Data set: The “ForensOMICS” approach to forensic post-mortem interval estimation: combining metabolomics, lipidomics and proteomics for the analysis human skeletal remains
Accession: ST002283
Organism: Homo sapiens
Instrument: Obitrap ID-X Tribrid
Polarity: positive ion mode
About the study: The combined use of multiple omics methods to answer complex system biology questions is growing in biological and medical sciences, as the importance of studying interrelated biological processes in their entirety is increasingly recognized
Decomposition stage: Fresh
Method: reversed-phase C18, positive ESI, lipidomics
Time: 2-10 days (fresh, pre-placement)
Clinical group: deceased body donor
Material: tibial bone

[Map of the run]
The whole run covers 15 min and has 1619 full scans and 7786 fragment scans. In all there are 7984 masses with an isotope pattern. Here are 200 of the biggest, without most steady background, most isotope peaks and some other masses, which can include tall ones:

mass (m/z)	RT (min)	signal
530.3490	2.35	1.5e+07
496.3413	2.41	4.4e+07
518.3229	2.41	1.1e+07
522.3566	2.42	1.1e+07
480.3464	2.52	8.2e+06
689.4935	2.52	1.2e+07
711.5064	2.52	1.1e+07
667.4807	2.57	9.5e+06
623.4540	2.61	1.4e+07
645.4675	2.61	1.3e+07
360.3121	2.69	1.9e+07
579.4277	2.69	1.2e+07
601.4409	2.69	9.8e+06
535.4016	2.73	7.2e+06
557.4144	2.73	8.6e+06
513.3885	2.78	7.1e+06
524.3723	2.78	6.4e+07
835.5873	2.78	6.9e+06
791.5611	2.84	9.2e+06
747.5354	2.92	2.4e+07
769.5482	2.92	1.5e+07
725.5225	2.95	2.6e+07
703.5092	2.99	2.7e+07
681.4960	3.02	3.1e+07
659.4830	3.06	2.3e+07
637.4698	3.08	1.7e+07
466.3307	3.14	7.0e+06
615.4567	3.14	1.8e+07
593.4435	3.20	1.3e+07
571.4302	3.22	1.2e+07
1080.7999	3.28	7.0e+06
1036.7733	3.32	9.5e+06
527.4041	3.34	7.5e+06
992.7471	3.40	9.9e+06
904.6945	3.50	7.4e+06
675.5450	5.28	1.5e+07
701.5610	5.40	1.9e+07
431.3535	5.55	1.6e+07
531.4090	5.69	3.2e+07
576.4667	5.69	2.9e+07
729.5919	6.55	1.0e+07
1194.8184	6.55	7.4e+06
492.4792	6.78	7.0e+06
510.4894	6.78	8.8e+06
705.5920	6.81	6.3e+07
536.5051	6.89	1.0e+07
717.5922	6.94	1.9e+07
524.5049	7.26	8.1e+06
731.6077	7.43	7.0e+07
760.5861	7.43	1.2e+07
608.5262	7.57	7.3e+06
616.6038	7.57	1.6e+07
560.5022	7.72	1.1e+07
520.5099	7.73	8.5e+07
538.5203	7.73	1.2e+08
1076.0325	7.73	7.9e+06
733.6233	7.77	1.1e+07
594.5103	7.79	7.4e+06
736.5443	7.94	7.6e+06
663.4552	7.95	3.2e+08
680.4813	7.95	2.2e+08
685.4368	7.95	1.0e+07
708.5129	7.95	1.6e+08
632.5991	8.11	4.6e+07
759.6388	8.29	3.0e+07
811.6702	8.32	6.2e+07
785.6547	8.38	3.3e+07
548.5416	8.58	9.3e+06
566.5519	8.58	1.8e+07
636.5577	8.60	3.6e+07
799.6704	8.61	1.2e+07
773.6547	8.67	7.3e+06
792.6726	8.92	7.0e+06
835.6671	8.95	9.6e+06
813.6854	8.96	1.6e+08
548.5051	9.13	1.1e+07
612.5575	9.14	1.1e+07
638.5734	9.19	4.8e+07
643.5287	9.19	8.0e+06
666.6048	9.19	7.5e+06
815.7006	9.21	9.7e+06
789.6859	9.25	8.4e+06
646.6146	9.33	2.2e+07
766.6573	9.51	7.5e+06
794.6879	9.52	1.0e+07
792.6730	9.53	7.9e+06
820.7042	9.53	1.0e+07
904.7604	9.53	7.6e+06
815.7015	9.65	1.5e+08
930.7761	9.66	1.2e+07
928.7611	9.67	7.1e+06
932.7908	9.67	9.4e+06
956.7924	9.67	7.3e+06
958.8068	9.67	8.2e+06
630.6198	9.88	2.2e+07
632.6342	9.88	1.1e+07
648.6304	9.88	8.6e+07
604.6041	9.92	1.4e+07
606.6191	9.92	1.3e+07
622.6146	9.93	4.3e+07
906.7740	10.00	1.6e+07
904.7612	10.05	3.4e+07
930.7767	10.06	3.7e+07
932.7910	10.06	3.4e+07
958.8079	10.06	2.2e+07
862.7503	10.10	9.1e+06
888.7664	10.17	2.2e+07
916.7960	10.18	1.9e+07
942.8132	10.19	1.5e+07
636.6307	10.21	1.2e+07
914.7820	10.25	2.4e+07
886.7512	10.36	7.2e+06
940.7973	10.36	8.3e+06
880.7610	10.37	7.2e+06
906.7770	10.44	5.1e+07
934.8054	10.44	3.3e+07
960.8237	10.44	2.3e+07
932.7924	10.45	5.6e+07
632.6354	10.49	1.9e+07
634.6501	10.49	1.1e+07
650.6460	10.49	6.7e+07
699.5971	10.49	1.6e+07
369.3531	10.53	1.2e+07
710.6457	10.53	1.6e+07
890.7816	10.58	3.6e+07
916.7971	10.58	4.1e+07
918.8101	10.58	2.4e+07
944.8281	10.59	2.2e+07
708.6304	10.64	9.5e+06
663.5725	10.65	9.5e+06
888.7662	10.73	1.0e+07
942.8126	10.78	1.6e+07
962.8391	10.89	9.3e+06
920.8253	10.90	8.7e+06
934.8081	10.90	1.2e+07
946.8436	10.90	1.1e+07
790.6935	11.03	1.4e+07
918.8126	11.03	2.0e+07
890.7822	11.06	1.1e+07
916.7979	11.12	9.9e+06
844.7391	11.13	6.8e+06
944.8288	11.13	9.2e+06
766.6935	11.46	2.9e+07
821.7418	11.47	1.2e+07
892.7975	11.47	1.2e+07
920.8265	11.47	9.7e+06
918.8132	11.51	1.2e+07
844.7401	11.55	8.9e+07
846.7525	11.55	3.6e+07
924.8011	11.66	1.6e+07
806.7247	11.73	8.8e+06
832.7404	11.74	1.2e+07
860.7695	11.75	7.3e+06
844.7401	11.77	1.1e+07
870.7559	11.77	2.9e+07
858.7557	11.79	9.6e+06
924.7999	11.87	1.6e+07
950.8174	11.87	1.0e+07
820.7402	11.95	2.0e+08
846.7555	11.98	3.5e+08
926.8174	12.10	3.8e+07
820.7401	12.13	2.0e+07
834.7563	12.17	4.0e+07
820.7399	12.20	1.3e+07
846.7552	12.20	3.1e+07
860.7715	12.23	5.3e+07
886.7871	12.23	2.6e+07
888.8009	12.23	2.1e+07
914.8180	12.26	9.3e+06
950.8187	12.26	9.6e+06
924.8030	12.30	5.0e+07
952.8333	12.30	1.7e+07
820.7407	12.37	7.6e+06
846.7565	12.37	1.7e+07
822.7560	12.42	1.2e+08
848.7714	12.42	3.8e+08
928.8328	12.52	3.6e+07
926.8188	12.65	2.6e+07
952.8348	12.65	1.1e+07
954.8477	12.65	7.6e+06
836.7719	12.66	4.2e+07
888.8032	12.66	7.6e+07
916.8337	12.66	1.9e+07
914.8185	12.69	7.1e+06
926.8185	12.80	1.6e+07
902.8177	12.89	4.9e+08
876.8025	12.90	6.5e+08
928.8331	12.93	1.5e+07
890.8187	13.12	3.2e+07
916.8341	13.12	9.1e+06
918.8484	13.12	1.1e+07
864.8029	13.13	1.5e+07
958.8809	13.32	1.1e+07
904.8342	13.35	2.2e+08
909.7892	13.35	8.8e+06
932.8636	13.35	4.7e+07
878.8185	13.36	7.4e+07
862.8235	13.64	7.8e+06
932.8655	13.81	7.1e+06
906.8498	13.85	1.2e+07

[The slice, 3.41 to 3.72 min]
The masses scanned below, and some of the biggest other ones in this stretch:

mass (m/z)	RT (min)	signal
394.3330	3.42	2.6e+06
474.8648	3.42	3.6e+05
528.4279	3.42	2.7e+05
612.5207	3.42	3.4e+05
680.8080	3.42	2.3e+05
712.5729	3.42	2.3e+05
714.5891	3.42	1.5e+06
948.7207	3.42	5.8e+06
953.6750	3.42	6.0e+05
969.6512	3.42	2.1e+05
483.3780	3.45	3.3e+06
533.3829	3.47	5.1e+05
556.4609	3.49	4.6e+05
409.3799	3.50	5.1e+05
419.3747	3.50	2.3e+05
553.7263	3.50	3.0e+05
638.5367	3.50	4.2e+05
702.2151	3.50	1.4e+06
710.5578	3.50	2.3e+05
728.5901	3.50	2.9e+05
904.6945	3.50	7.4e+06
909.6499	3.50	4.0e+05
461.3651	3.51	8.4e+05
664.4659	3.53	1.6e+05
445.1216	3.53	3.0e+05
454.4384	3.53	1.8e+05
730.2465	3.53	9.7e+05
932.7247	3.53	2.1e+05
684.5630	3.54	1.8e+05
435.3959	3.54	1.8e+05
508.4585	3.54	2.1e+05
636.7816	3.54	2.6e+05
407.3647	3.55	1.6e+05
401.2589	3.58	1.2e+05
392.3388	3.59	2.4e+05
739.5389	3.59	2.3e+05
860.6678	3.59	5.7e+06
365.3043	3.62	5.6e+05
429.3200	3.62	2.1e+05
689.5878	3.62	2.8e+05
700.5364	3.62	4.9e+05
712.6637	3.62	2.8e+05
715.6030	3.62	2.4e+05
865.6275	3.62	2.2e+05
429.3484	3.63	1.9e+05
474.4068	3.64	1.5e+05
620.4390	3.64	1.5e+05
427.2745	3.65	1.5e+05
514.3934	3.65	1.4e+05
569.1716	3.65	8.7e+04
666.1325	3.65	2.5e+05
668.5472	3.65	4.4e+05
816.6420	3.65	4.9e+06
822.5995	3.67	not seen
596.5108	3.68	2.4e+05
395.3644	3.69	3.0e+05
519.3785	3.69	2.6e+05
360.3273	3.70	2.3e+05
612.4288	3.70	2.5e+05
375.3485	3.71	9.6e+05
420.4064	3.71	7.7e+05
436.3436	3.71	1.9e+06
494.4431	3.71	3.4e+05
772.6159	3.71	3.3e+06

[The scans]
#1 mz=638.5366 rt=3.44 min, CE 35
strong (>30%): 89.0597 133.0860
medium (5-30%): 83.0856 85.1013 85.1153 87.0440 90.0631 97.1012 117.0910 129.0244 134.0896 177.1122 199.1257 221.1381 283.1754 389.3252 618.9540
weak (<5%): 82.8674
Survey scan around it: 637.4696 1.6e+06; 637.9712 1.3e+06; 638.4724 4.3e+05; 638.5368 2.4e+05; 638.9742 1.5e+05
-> Best ion formula, uncertain: C38H72NO6+. Estimated probability 0.50. The spectrum may be mixed.
Fragment ions:
  389.3252: C22H45O5+
  117.0910: C6H13O2+
  97.1012: C7H13+
  87.0440: C4H7O2+
  85.1013: C6H13+
  83.0856: C6H11+

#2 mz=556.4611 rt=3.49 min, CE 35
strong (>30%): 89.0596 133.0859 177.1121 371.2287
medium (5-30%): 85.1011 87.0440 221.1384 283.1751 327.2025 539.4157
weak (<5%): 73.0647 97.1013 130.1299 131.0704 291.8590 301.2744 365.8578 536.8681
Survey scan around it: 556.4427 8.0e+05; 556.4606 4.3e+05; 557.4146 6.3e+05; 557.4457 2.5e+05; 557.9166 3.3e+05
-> Fragments with one fitting formula: 89.0596 C4H9O2+, 87.0440 C4H7O2+, 85.1011 C6H13+. Possible markers: 89.0596 (polyethylene glycol unit). The spectrum may be mixed.

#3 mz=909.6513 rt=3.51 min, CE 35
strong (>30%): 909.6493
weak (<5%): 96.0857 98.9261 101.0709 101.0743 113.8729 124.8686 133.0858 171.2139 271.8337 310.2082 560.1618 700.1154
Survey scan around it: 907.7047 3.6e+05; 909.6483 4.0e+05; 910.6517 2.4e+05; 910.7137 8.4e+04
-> Best ion formula, uncertain: C46H94NaO15+. Another ion of the same compound would help confirm this.

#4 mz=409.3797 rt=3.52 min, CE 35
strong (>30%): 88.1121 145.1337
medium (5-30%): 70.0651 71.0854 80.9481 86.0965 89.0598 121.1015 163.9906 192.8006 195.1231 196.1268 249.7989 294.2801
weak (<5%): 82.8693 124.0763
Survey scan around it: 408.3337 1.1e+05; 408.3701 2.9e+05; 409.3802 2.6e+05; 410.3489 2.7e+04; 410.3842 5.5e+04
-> Best ion formula, uncertain: C25H49N2O2+. Estimated probability 0.70.
Fragment ions:
  294.2801: C19H36NO+
  145.1337: C7H17N2O+
  124.0763: C7H10NO+
  121.1015: C9H13+
  88.1121: C5H14N+
  86.0965: C5H12N+
  71.0854: C5H11+
  70.0651: C4H8N+

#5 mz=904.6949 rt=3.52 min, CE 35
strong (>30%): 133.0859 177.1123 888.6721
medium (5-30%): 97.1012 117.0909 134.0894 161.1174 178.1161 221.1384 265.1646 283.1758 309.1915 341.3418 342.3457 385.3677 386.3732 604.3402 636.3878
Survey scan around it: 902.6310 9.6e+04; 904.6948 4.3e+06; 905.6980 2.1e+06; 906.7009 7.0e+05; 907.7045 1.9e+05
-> [M+NH4]+ of C46H94O15; a weak lead is CCCCCCCCCCCCCCCCCCOCCOCCOCCOCCOCCOCCOCCOCCOCCOCCOCCOCCOCCOCCO or something close to it. Estimated probability 0.61. Likely class: Organooxygen compounds.
Fragment ions:
  385.3677: C24H49O3+
  341.3418: C22H45O2+
  309.1915: C14H29O7+
  283.1758: C12H27O7+
  265.1646: C12H25O6+
  221.1384: C10H21O5+
  177.1123: C8H17O4+
  161.1174: C8H17O3+
  117.0909: C6H13O2+
  97.1012: C7H13+

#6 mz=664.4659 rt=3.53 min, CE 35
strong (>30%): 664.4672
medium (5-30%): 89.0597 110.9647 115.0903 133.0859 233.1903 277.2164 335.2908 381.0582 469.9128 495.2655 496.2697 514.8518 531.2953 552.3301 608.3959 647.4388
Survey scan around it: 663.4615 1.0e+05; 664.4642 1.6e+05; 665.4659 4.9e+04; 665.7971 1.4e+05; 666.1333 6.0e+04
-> Best ion formula, uncertain: C34H66NO11+. This scan alone may not settle the call.

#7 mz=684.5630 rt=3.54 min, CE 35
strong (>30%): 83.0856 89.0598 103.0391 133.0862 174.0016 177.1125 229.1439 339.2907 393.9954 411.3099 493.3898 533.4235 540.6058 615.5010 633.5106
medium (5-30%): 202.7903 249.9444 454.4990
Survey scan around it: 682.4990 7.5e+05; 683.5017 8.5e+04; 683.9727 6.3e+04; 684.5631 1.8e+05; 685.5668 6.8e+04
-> Best ion formula, uncertain: C36H78NO10+. The call may need more than this one scan. Estimated probability 0.56.
Fragment ions:
  454.4990: C30H64NO+
  339.2907: C21H39O3+
  229.1439: C12H21O4+
  103.0391: C4H7O3+
  83.0856: C6H11+

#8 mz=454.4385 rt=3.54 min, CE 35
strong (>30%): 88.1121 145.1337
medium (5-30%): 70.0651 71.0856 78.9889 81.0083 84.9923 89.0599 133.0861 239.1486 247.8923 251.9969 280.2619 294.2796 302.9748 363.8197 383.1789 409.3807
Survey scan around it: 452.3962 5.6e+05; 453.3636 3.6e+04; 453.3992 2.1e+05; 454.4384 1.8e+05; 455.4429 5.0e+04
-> Losses from the precursor: C2H7N to 409.3807. Fragments with one fitting formula: 145.1337 C7H17N2O+, 89.0599 C4H9O2+, 88.1121 C5H14N+, 71.0856 C5H11+, 70.0651 C4H8N+.

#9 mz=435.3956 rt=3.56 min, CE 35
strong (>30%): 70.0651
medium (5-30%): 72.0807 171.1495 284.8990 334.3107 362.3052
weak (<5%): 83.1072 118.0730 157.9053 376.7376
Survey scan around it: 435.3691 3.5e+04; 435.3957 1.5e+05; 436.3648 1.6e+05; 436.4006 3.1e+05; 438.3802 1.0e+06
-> Fragments with one fitting formula: 171.1495 C9H19N2O+, 72.0807 C4H10N+, 70.0651 C4H8N+. Possible markers: 70.0651 (proline immonium).

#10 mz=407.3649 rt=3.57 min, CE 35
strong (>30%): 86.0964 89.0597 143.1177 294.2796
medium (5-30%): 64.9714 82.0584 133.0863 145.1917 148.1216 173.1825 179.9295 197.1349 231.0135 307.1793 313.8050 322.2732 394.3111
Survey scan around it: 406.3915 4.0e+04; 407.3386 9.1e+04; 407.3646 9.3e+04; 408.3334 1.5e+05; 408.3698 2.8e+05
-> Fragments with one fitting formula: 143.1177 C7H15N2O+, 89.0597 C4H9O2+, 86.0964 C5H12N+. Possible markers: 89.0597 (polyethylene glycol unit), 86.0964 (leucine or isoleucine immonium).

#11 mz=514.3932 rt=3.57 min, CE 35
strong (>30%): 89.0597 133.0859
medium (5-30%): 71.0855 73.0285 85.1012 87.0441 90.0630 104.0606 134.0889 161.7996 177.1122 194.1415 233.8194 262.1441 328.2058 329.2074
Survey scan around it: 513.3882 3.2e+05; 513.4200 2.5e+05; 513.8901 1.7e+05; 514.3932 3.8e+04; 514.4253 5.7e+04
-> C25H56NO9+; most likely C25H52O9 as [M+NH4]+. No structure assigned. This scan alone may not settle the call. Estimated probability 0.88. The spectrum may be mixed.
Fragment ions:
  177.1122: C8H17O4+
  89.0597: C4H9O2+
  87.0441: C4H7O2+
  85.1012: C6H13+
  73.0285: C3H5O2+
  71.0855: C5H11+
Chance of each structure for C25H52O9 [M+NH4]+:
  CCCCCCCCCOCCOCCOCCOCCOCCOCCOCCOCCO (0.44)
  other (0.56)

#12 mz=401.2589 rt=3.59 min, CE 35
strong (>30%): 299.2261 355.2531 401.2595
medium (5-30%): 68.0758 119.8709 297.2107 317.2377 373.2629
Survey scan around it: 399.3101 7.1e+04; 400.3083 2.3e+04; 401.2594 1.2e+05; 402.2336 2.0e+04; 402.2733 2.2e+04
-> Formula C19H36N4O3S ([M+H]+), rings plus double bonds: 4. No structure assigned.
Fragment ions:
  401.2595: C19H37N4O3S+ (precursor)
  373.2629: C18H37N4O2S+
  355.2531: C18H35N4OS+
  317.2377: C15H33N4OS+
  299.2261: C15H31N4S+
  297.2107: C15H29N4S+

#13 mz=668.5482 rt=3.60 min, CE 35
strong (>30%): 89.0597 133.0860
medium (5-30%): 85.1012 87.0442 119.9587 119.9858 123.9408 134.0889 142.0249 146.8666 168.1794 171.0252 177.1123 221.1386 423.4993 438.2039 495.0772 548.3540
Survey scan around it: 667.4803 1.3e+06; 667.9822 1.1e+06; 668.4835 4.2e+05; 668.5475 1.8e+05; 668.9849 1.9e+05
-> Best ion formula, uncertain: C39H74NO7+. Estimated probability 0.53. The spectrum may be mixed.
Fragment ions:
  87.0442: C4H7O2+
  85.1012: C6H13+

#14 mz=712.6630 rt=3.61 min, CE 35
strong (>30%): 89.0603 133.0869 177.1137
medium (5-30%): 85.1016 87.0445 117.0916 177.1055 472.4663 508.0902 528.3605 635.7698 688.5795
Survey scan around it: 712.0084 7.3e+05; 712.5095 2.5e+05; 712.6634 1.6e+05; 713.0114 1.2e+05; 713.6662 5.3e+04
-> Fragments with one fitting formula: 117.0916 C6H13O2+, 89.0603 C4H9O2+, 87.0445 C4H7O2+, 85.1016 C6H13+. Possible markers: 89.0603 (polyethylene glycol unit). The spectrum may be mixed.

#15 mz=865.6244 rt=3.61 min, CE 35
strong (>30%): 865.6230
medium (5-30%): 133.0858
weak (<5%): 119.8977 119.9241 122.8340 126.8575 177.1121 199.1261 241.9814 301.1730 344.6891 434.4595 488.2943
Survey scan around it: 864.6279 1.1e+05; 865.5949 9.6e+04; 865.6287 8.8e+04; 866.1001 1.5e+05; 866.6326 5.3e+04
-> Best ion formula, uncertain: C44H90NaO14+. Another ion of the same compound would help confirm this. The spectrum may be mixed.

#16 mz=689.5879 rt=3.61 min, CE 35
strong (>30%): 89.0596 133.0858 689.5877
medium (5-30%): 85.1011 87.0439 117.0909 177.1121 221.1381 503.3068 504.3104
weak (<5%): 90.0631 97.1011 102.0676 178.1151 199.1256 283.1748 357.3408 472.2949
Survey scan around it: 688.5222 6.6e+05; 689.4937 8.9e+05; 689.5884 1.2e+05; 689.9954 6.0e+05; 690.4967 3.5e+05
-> Fragments with one fitting formula: 117.0909 C6H13O2+, 89.0596 C4H9O2+, 87.0439 C4H7O2+, 85.1011 C6H13+. Possible markers: 89.0596 (polyethylene glycol unit). The spectrum may be mixed.

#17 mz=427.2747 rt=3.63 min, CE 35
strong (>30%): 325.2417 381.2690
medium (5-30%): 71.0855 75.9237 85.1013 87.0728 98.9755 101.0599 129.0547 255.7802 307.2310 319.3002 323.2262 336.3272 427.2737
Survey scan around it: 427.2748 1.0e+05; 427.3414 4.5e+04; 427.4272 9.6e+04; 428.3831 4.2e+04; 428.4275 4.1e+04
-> Losses from the precursor: CH2O2 to 381.2690. Fragments with one fitting formula: 129.0547 C6H9O3+, 101.0599 C5H9O2+, 85.1013 C6H13+, 71.0855 C5H11+. Candidate ion formulas, none certain: C21H39N4O3S+, score 0.30; C20H45O5P2+, score 0.23. The spectrum may be mixed.

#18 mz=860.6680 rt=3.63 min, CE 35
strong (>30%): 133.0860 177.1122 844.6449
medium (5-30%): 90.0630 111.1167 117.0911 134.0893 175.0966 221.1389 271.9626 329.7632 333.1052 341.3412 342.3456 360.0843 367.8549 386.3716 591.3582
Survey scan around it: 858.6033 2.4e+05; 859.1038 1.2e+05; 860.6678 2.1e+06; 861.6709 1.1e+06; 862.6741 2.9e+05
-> [M+NH4]+ of C44H90O14; a weak lead is CCCCCCCCCCCCCCCCCCOCCOCCOCCOCCOCCOCCOCCOCCOCCOCCOCCOCCOCCO or something close to it. Estimated probability 0.54.
Fragment ions:
  591.3582: C26H55O14+
  341.3412: C22H45O2+
  221.1389: C10H21O5+
  177.1122: C8H17O4+
  175.0966: C8H15O4+
  117.0911: C6H13O2+
  111.1167: C8H15+

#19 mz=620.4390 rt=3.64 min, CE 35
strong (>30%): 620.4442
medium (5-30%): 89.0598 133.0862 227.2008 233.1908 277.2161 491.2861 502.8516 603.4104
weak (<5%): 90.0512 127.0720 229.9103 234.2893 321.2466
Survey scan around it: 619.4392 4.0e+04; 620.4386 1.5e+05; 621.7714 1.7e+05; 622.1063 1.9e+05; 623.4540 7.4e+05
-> Losses from the precursor: NH3 to 603.4104. Fragments with one fitting formula: 89.0598 C4H9O2+. Possible markers: 89.0598 (polyethylene glycol unit).

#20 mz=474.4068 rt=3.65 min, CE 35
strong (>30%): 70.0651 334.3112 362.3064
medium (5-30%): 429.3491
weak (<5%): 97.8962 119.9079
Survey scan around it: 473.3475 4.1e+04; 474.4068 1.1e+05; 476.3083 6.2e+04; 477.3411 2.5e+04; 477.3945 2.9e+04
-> Losses from the precursor: C2H7N to 429.3491. Candidate ion formulas, none certain: C29H52N3O2+, score 0.58. If right, neutral C29H51N3O2, [M+H]+. Under C29H52N3O2+: assigned product ions: 429.3491 C27H45N2O2+, 362.3064 C23H40NO2+, 334.3112 C22H40NO+, 70.0651 C4H8N+.

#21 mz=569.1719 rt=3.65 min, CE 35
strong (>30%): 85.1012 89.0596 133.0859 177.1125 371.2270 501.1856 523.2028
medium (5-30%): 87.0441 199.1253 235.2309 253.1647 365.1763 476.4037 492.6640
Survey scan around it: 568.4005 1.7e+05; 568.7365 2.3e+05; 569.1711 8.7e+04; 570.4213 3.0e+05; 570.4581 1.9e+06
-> Fragments with one fitting formula: 89.0596 C4H9O2+, 87.0441 C4H7O2+, 85.1012 C6H13+. Possible markers: 89.0596 (polyethylene glycol unit). The spectrum may be mixed.

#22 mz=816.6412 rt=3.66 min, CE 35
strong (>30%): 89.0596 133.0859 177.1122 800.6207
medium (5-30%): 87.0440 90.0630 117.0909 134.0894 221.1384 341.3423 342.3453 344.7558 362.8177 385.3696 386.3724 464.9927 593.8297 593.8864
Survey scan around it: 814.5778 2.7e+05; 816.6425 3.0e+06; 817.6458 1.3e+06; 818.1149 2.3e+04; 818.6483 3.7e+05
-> C42H90NO13+; most likely C42H86O13 as [M+NH4]+. No structure assigned. Estimated probability 0.95. Likely class: Organooxygen compounds.
Fragment ions:
  385.3696: C27H47N+•
  341.3423: C22H45O2+
  221.1384: C10H21O5+
  177.1122: C8H17O4+
  117.0909: C6H13O2+
  89.0596: C4H9O2+
  87.0440: C4H7O2+
Chance of each structure for C42H86O13 [M+NH4]+:
  CCCCCCCCCCCCCCCCCCOCCOCCOCCOCCOCCOCCOCCOCCOCCOCCOCCOCCO (0.50)
  CCCCCCCCC(CCCCCCCC)COCCOCCOCCOCCOCCOCCOCCOCCOCCOCCOCCOCCO (0.03)
  other (0.47)

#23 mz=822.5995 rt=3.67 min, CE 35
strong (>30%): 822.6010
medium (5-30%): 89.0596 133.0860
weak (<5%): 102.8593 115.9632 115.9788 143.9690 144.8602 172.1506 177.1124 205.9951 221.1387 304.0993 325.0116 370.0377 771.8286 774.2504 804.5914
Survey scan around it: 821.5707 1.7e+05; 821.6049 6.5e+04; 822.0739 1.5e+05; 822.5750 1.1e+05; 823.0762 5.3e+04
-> Fragments with one fitting formula: 89.0596 C4H9O2+. Possible markers: 89.0596 (polyethylene glycol unit).

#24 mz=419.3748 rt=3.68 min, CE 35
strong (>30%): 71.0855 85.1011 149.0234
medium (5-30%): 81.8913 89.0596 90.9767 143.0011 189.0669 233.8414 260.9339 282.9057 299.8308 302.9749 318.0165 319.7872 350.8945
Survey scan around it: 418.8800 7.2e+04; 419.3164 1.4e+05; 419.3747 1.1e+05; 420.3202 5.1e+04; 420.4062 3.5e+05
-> Fragments with one fitting formula: 89.0596 C4H9O2+, 85.1011 C6H13+, 71.0855 C5H11+. The spectrum may be mixed.

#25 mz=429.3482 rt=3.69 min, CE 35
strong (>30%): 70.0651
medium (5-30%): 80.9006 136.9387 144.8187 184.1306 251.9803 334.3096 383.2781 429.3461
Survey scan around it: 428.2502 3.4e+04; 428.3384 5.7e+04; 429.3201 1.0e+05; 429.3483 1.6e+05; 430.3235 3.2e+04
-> Best ion formula, uncertain: C27H45N2O2+. Estimated probability 0.50.
Fragment ions:
  429.3461: C27H45N2O2+ (precursor)
  334.3096: C22H40NO+
  70.0651: C4H8N+

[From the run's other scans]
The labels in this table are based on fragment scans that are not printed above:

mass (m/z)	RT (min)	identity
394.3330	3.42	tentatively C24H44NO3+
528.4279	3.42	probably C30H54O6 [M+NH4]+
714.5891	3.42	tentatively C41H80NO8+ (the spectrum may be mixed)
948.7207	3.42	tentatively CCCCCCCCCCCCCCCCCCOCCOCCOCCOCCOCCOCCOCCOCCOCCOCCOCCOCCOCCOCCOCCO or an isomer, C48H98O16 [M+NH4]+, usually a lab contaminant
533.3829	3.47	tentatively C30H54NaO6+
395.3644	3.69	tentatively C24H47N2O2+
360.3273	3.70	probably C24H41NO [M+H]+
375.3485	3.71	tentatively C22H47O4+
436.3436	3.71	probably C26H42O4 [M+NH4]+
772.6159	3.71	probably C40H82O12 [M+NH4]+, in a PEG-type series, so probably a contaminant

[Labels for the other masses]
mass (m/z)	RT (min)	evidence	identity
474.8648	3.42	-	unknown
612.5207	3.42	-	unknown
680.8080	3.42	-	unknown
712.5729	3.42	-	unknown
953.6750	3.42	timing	probably [M+Na]+ of the molecule that gives 948.7207 (C48H98O16), usually a lab contaminant
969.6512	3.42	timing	probably [M+K]+ of the molecule that gives 948.7207 (C48H98O16), usually a lab contaminant
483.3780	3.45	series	probably a PEG-type polymer or detergent, one of a series 44.026 Da apart in neutral mass
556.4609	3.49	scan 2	unknown
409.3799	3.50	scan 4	tentatively C25H49N2O2+
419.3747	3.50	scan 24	unknown
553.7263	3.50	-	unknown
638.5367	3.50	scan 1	tentatively C38H72NO6+ (the spectrum may be mixed)
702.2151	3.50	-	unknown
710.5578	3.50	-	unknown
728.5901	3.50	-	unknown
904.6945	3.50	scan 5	tentatively CCCCCCCCCCCCCCCCCCOCCOCCOCCOCCOCCOCCOCCOCCOCCOCCOCCOCCOCCOCCO or an isomer, C46H94O15 [M+NH4]+, usually a lab contaminant
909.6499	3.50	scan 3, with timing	probably [M+Na]+ of the molecule that gives 904.6945 (C46H94O15), usually a lab contaminant
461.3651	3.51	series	probably a PEG-type polymer or detergent, one of a series 44.026 Da apart in neutral mass
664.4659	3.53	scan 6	tentatively C34H66NO11+
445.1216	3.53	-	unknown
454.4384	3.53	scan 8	unknown
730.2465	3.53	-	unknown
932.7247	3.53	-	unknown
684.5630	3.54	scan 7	tentatively C36H78NO10+
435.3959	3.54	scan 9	unknown
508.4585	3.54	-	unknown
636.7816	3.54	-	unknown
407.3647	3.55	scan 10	unknown
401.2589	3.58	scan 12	probably C19H36N4O3S [M+H]+
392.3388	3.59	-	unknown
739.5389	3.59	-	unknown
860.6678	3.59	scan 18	tentatively CCCCCCCCCCCCCCCCCCOCCOCCOCCOCCOCCOCCOCCOCCOCCOCCOCCOCCOCCO or an isomer, C44H90O14 [M+NH4]+, usually a lab contaminant
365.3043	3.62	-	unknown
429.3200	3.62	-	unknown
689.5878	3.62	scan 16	unknown
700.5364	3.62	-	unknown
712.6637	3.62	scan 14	unknown
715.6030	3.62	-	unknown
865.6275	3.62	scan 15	tentatively C44H90NaO14+ (the spectrum may be mixed)
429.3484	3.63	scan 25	tentatively C27H45N2O2+
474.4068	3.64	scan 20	unknown
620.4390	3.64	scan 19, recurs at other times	unknown (perhaps background, or a peak's tail)
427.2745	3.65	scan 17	unknown
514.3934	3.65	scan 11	probably C25H52O9 [M+NH4]+ (the spectrum may be mixed)
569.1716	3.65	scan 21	unknown
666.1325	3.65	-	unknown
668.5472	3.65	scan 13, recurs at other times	tentatively C39H74NO7+ (the spectrum may be mixed) (perhaps background, or a peak's tail)
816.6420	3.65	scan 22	probably C42H86O13 [M+NH4]+, in a PEG-type series, so probably a contaminant
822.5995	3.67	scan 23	unknown
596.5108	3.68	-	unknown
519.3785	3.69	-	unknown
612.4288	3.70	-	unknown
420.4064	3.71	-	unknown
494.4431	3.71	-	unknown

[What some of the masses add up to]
- At 3.42 min, 3 masses probably come from one molecule, tentatively CCCCCCCCCCCCCCCCCCOCCOCCOCCOCCOCCOCCOCCOCCOCCOCCOCCOCCOCCOCCOCCO or an isomer (C48H98O16), usually a lab contaminant: 948.7207 [M+NH4]+, 953.6750 [M+Na]+ and 969.6512 [M+K]+.
- At 3.50 min, 2 masses probably come from one molecule, tentatively CCCCCCCCCCCCCCCCCCOCCOCCOCCOCCOCCOCCOCCOCCOCCOCCOCCOCCOCCOCCO or an isomer (C46H94O15), usually a lab contaminant: 904.6945 [M+NH4]+ and 909.6499 [M+Na]+.